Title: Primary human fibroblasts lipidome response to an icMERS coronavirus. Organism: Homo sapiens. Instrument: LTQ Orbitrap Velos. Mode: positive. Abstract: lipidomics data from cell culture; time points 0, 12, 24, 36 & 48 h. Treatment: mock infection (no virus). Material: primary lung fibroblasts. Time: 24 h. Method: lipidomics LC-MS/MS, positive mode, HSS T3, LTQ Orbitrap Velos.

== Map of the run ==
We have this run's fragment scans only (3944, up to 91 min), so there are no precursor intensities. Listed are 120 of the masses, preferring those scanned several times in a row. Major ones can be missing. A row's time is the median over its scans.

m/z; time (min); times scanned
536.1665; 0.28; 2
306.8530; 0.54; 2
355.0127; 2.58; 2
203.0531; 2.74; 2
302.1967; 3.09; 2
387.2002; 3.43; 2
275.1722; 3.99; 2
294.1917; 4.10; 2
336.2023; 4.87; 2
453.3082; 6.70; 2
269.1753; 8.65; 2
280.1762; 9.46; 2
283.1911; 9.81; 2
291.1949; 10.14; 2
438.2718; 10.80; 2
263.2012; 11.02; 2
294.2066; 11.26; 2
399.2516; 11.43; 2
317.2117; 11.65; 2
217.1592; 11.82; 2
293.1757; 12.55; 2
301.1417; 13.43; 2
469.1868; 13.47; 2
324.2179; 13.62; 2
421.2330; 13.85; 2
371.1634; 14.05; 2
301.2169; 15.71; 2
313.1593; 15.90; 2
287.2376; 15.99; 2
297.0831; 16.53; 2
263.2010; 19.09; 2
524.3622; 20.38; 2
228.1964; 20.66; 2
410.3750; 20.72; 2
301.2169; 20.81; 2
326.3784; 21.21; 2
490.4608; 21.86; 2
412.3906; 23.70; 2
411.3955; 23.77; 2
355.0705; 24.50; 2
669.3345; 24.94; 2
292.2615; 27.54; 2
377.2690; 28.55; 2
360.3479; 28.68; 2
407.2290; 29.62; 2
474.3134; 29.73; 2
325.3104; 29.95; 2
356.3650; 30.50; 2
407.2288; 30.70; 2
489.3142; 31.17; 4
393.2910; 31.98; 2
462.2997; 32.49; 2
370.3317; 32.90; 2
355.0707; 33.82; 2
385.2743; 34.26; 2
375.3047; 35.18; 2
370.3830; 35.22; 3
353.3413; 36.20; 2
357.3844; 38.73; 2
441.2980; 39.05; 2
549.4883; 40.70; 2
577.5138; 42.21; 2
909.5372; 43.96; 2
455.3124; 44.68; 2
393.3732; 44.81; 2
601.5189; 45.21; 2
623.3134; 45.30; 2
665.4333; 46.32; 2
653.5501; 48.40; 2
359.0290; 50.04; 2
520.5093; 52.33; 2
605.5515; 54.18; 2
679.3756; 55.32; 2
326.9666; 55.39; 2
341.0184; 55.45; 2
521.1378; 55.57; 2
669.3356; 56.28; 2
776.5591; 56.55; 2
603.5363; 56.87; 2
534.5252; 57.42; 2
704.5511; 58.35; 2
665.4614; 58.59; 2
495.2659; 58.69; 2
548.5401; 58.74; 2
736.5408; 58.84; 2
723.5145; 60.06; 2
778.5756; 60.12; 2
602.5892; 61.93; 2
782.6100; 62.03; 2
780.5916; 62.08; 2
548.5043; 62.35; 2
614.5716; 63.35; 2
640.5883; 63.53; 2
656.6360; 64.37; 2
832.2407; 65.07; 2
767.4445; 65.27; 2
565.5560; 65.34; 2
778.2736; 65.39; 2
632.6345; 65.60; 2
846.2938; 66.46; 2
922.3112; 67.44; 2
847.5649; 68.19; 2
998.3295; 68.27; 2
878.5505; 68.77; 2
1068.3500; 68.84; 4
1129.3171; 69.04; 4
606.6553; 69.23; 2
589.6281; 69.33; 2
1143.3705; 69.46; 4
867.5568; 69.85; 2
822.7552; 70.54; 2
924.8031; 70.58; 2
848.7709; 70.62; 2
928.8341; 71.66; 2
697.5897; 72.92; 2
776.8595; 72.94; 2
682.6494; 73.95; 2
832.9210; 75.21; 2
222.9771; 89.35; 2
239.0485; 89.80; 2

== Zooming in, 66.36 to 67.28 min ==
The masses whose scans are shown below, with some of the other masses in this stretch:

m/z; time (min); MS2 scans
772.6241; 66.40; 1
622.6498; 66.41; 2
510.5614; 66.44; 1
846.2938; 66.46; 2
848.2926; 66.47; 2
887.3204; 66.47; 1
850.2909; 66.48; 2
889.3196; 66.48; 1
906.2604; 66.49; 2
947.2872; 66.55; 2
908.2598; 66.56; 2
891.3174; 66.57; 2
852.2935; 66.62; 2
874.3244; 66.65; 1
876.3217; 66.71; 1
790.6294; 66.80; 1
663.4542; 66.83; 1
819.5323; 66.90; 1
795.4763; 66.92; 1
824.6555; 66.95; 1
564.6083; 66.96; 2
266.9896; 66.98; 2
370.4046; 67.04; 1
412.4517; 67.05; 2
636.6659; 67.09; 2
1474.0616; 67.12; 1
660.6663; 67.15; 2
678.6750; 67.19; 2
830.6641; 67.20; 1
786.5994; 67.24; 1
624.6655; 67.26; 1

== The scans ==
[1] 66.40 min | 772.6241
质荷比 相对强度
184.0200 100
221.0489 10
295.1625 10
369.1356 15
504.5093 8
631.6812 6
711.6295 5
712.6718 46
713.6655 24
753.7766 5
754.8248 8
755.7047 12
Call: Tentative composition C44H87NO7P+. This scan alone may not settle the call. Some main peaks are unassigned, so the spectrum may be mixed.

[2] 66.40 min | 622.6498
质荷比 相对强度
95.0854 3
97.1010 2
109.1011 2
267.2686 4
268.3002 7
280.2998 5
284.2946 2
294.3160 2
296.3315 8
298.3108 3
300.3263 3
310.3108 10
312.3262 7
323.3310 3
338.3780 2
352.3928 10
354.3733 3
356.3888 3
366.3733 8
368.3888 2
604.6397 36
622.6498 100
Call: C41H84NO2+; most likely C41H83NO2 as [M+H]+. No structure assigned. This scan alone may not settle the call.
Assigned peaks: 95.0854 C7H11+; 97.1010 C7H13+; 109.1011 C8H13+; 267.2686 C18H35O+; 268.3002 C18H38N+; 280.2998 C19H38N+; 284.2946 C18H38NO+; 294.3160 C20H40N+; 296.3315 C20H42N+; 298.3108 C19H40NO+; 300.3263 C19H42NO+; 310.3108 C20H40NO+; 312.3262 C20H42NO+; 323.3310 C22H43O+; 338.3780 C23H48N+; 352.3928 C24H50N+; 354.3733 C23H48NO+; 356.3888 C23H50NO+; 366.3733 C24H48NO+; 368.3888 C24H50NO+; 604.6397 C41H82NO+; 622.6498 C41H84NO2+ precursor

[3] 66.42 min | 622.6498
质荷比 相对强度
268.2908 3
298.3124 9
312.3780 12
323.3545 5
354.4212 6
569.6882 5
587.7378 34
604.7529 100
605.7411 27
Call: Tentative composition C41H84NO2+. This scan alone may not settle the call. Some main peaks are unassigned, so the spectrum may be mixed.

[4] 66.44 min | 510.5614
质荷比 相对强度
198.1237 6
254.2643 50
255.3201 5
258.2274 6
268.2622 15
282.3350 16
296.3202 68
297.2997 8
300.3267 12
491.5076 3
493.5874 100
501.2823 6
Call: Ion formula C34H72NO+; adduct and structure open. This scan alone may not settle the call. Some main peaks are unassigned, so the spectrum may be mixed.

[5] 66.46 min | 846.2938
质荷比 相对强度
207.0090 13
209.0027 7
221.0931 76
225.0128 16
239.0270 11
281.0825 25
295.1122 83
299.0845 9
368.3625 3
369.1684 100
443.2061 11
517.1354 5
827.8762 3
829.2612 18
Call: Reads as siloxane background ion. This scan alone may not settle the call.

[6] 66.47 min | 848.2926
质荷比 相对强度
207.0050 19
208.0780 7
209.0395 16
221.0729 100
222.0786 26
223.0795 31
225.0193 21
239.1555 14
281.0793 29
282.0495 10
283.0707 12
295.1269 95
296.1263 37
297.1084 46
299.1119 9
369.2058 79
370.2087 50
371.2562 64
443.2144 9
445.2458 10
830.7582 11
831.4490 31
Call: Reads as siloxane background ion. This scan alone may not settle the call.

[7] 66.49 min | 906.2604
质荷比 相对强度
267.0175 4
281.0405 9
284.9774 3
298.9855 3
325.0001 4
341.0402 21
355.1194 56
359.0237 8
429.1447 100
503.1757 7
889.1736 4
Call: Reads as siloxane background ion. This scan alone may not settle the call.

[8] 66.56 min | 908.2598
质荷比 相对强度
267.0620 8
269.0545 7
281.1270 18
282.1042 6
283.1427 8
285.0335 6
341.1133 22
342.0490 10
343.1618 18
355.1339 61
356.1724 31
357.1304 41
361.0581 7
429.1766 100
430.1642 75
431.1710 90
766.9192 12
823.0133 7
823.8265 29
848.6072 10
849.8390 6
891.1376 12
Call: Reads as siloxane background ion. This scan alone may not settle the call.

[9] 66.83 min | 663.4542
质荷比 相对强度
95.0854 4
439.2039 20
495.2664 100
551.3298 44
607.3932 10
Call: C42H63O4P, seen as [M+H]+. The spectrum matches Tris(2,4-di-tert-butylphenyl)phosphate, CC(C)(C)c1ccc(OP(=O)(Oc2ccc(C(C)(C)C)cc2C(C)(C)C)Oc2ccc(C(C)(C)C)cc2C(C)(C)C)c(C(C)(C)C)c1 (MSI level 2).
Assigned peaks: 439.2039 C26H32O4P+; 495.2664 C30H40O4P+; 551.3298 C34H48O4P+; 607.3932 C38H56O4P+

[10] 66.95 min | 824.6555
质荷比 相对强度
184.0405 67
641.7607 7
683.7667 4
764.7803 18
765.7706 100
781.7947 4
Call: Tentative composition C48H91NO7P+. This scan alone may not settle the call. Some main peaks are unassigned, so the spectrum may be mixed.

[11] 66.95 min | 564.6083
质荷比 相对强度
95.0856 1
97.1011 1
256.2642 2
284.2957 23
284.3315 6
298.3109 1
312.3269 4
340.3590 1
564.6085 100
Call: C38H78NO+; most likely C38H77NO as [M+H]+. No structure assigned.
Structure candidates for C38H77NO [M+H]+, most likely first: N-octadecylicosanamide, CCCCCCCCCCCCCCCCCCCC(=O)NCCCCCCCCCCCCCCCCCC, p=0.28; CCCCCCCCCCCCCCCCCCCCNC(=O)CCCCCCCCCCCCCCCCC (in silico), p=0.08; N-docosylhexadecanamide, CCCCCCCCCCCCCCCCCCCCCCNC(=O)CCCCCCCCCCCCCCC, p=0.07; not listed, p=0.57
Assigned peaks: 95.0856 C7H11+; 256.2642 C16H34NO+; 284.2957 C18H38NO+; 284.3315 C19H42N+; 298.3109 C19H40NO+; 312.3269 C20H42NO+; 564.6085 C38H78NO+ precursor

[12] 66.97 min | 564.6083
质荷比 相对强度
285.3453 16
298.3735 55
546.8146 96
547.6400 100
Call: Ion formula C38H78NO+; adduct and structure open. This scan alone may not settle the call.

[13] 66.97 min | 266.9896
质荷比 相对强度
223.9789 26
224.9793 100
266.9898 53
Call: Reads as inorganic or metal-containing ion.

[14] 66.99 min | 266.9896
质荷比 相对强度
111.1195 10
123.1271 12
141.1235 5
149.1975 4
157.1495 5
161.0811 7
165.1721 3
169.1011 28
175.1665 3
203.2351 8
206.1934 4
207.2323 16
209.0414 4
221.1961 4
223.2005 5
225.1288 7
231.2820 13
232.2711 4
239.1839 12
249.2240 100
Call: Reads as inorganic or metal-containing ion. This scan alone may not settle the call.

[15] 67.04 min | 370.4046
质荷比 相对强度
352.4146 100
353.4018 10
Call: Tentative composition C24H52NO+. This scan alone may not settle the call. Some main peaks are unassigned, so the spectrum may be mixed.

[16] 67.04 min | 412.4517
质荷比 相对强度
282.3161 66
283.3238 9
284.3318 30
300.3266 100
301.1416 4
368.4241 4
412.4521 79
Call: C27H58NO+; most likely C27H58NO as [M]+. No structure assigned. Class: Organonitrogen compounds.
Assigned peaks: 282.3161 C19H40N+; 284.3318 C19H42N+; 300.3266 C19H42NO+; 412.4521 C27H58NO+ precursor

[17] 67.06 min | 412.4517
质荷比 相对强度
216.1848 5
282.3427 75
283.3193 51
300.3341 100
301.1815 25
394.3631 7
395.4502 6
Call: Ion formula C27H58NO+; adduct and structure open. This scan alone may not settle the call. Some main peaks are unassigned, so the spectrum may be mixed.

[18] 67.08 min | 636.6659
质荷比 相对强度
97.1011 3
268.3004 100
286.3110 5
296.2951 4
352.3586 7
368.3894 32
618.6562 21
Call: C42H86NO2+; most likely C42H85NO2 as [M+H]+. No structure assigned.
Structure candidates for C42H85NO2 [M+H]+, most likely first: N-[(2S,3R)-3-hydroxyoctadecan-2-yl]tetracosanamide, CCCCCCCCCCCCCCCCCCCCCCCC(=O)NC(C)C(O)CCCCCCCCCCCCCCC, p=0.12; CCCCCCCCCCCCCCCCCCCCCCCC(=O)NCCC(O)CCCCCCCCCCCCCCC (in silico), p=0.05; N-(1-hydroxyoctadecan-2-yl)tetracosanamide, CCCCCCCCCCCCCCCCCCCCCCCC(=O)NC(CO)CCCCCCCCCCCCCCCC, p=0.03; not listed, p=0.80
Assigned peaks: 268.3004 C18H38N+; 286.3110 C18H40NO+; 352.3586 C23H46NO+; 368.3894 C24H50NO+; 618.6562 C42H84NO+

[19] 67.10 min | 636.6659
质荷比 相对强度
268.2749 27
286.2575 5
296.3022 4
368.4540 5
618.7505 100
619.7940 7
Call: Tentative composition C42H86NO2+. Some main peaks are unassigned, so the spectrum may be mixed.

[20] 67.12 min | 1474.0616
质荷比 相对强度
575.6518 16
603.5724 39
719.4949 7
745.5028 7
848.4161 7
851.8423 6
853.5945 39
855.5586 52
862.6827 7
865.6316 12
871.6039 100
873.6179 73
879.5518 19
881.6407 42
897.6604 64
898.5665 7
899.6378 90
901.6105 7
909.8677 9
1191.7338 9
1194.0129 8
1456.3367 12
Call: Tentative composition C81H152NO17P2+. What was isolated is the M+1 isotope of that ion.

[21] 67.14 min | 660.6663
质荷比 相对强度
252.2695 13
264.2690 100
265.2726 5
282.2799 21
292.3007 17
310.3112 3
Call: ceramide; Cer 18:1;O2/26:0; C44H87NO3; [M+H-H2O]+. Double-bond positions are not determined.
Assigned peaks: 252.2695 C17H34N+; 264.2690 C18H34N+; 282.2799 C18H36NO+; 292.3007 C20H38N+

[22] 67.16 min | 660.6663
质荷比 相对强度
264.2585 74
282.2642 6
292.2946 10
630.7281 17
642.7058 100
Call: Tentative composition C44H86NO2+. Some main peaks are unassigned, so the spectrum may be mixed.

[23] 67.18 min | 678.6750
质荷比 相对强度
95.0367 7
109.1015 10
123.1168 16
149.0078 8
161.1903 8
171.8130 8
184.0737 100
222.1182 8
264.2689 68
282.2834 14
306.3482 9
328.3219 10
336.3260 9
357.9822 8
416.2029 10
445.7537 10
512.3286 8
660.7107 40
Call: Fragments with one fitting formula: 123.1168 C9H15+, 109.1015 C8H13+.

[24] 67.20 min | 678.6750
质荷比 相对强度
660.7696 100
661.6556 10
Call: Reads as inorganic or metal-containing ion.

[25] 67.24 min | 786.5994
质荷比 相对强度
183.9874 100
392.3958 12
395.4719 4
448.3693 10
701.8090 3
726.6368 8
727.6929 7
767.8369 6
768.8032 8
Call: Tentative composition C44H85NO8P+. This scan alone may not settle the call.

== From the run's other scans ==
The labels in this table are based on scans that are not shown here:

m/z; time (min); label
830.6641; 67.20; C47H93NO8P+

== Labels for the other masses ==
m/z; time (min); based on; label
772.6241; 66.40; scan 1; tentatively C44H87NO7P+ (the spectrum may be mixed)
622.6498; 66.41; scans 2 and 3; probably C41H83NO2 [M+H]+
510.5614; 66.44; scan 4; probably C34H72NO+ (the spectrum may be mixed)
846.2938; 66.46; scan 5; probably a siloxane background ion
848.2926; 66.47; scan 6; probably a siloxane background ion
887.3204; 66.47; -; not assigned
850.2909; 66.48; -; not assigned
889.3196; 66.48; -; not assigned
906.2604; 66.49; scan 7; probably a siloxane background ion
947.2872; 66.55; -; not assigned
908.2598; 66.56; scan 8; probably a siloxane background ion
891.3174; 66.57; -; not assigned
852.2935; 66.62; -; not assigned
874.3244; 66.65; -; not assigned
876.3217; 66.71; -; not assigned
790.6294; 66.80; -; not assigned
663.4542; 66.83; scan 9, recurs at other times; putatively Tris(2,4-di-tert-butylphenyl)phosphate, C42H63O4P [M+H]+, usually a lab contaminant (perhaps background, or a peak's tail)
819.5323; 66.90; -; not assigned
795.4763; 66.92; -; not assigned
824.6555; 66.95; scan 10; tentatively C48H91NO7P+ (the spectrum may be mixed)
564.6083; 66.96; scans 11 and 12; probably C38H77NO [M+H]+
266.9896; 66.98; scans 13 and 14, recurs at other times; probably an inorganic or metal-containing ion (perhaps background, or a peak's tail)
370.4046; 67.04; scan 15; tentatively C24H52NO+ (the spectrum may be mixed)
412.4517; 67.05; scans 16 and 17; probably C27H58NO [M]+
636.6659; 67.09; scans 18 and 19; probably C42H85NO2 [M+H]+
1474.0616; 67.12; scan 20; perhaps an isotope peak of C81H152NO17P2+
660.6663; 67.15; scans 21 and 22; Cer 18:1;O2/26:0, C44H87NO3 [M+H-H2O]+
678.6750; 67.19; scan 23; not assigned
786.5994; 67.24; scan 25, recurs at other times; tentatively C44H85NO8P+ (perhaps background, or a peak's tail)
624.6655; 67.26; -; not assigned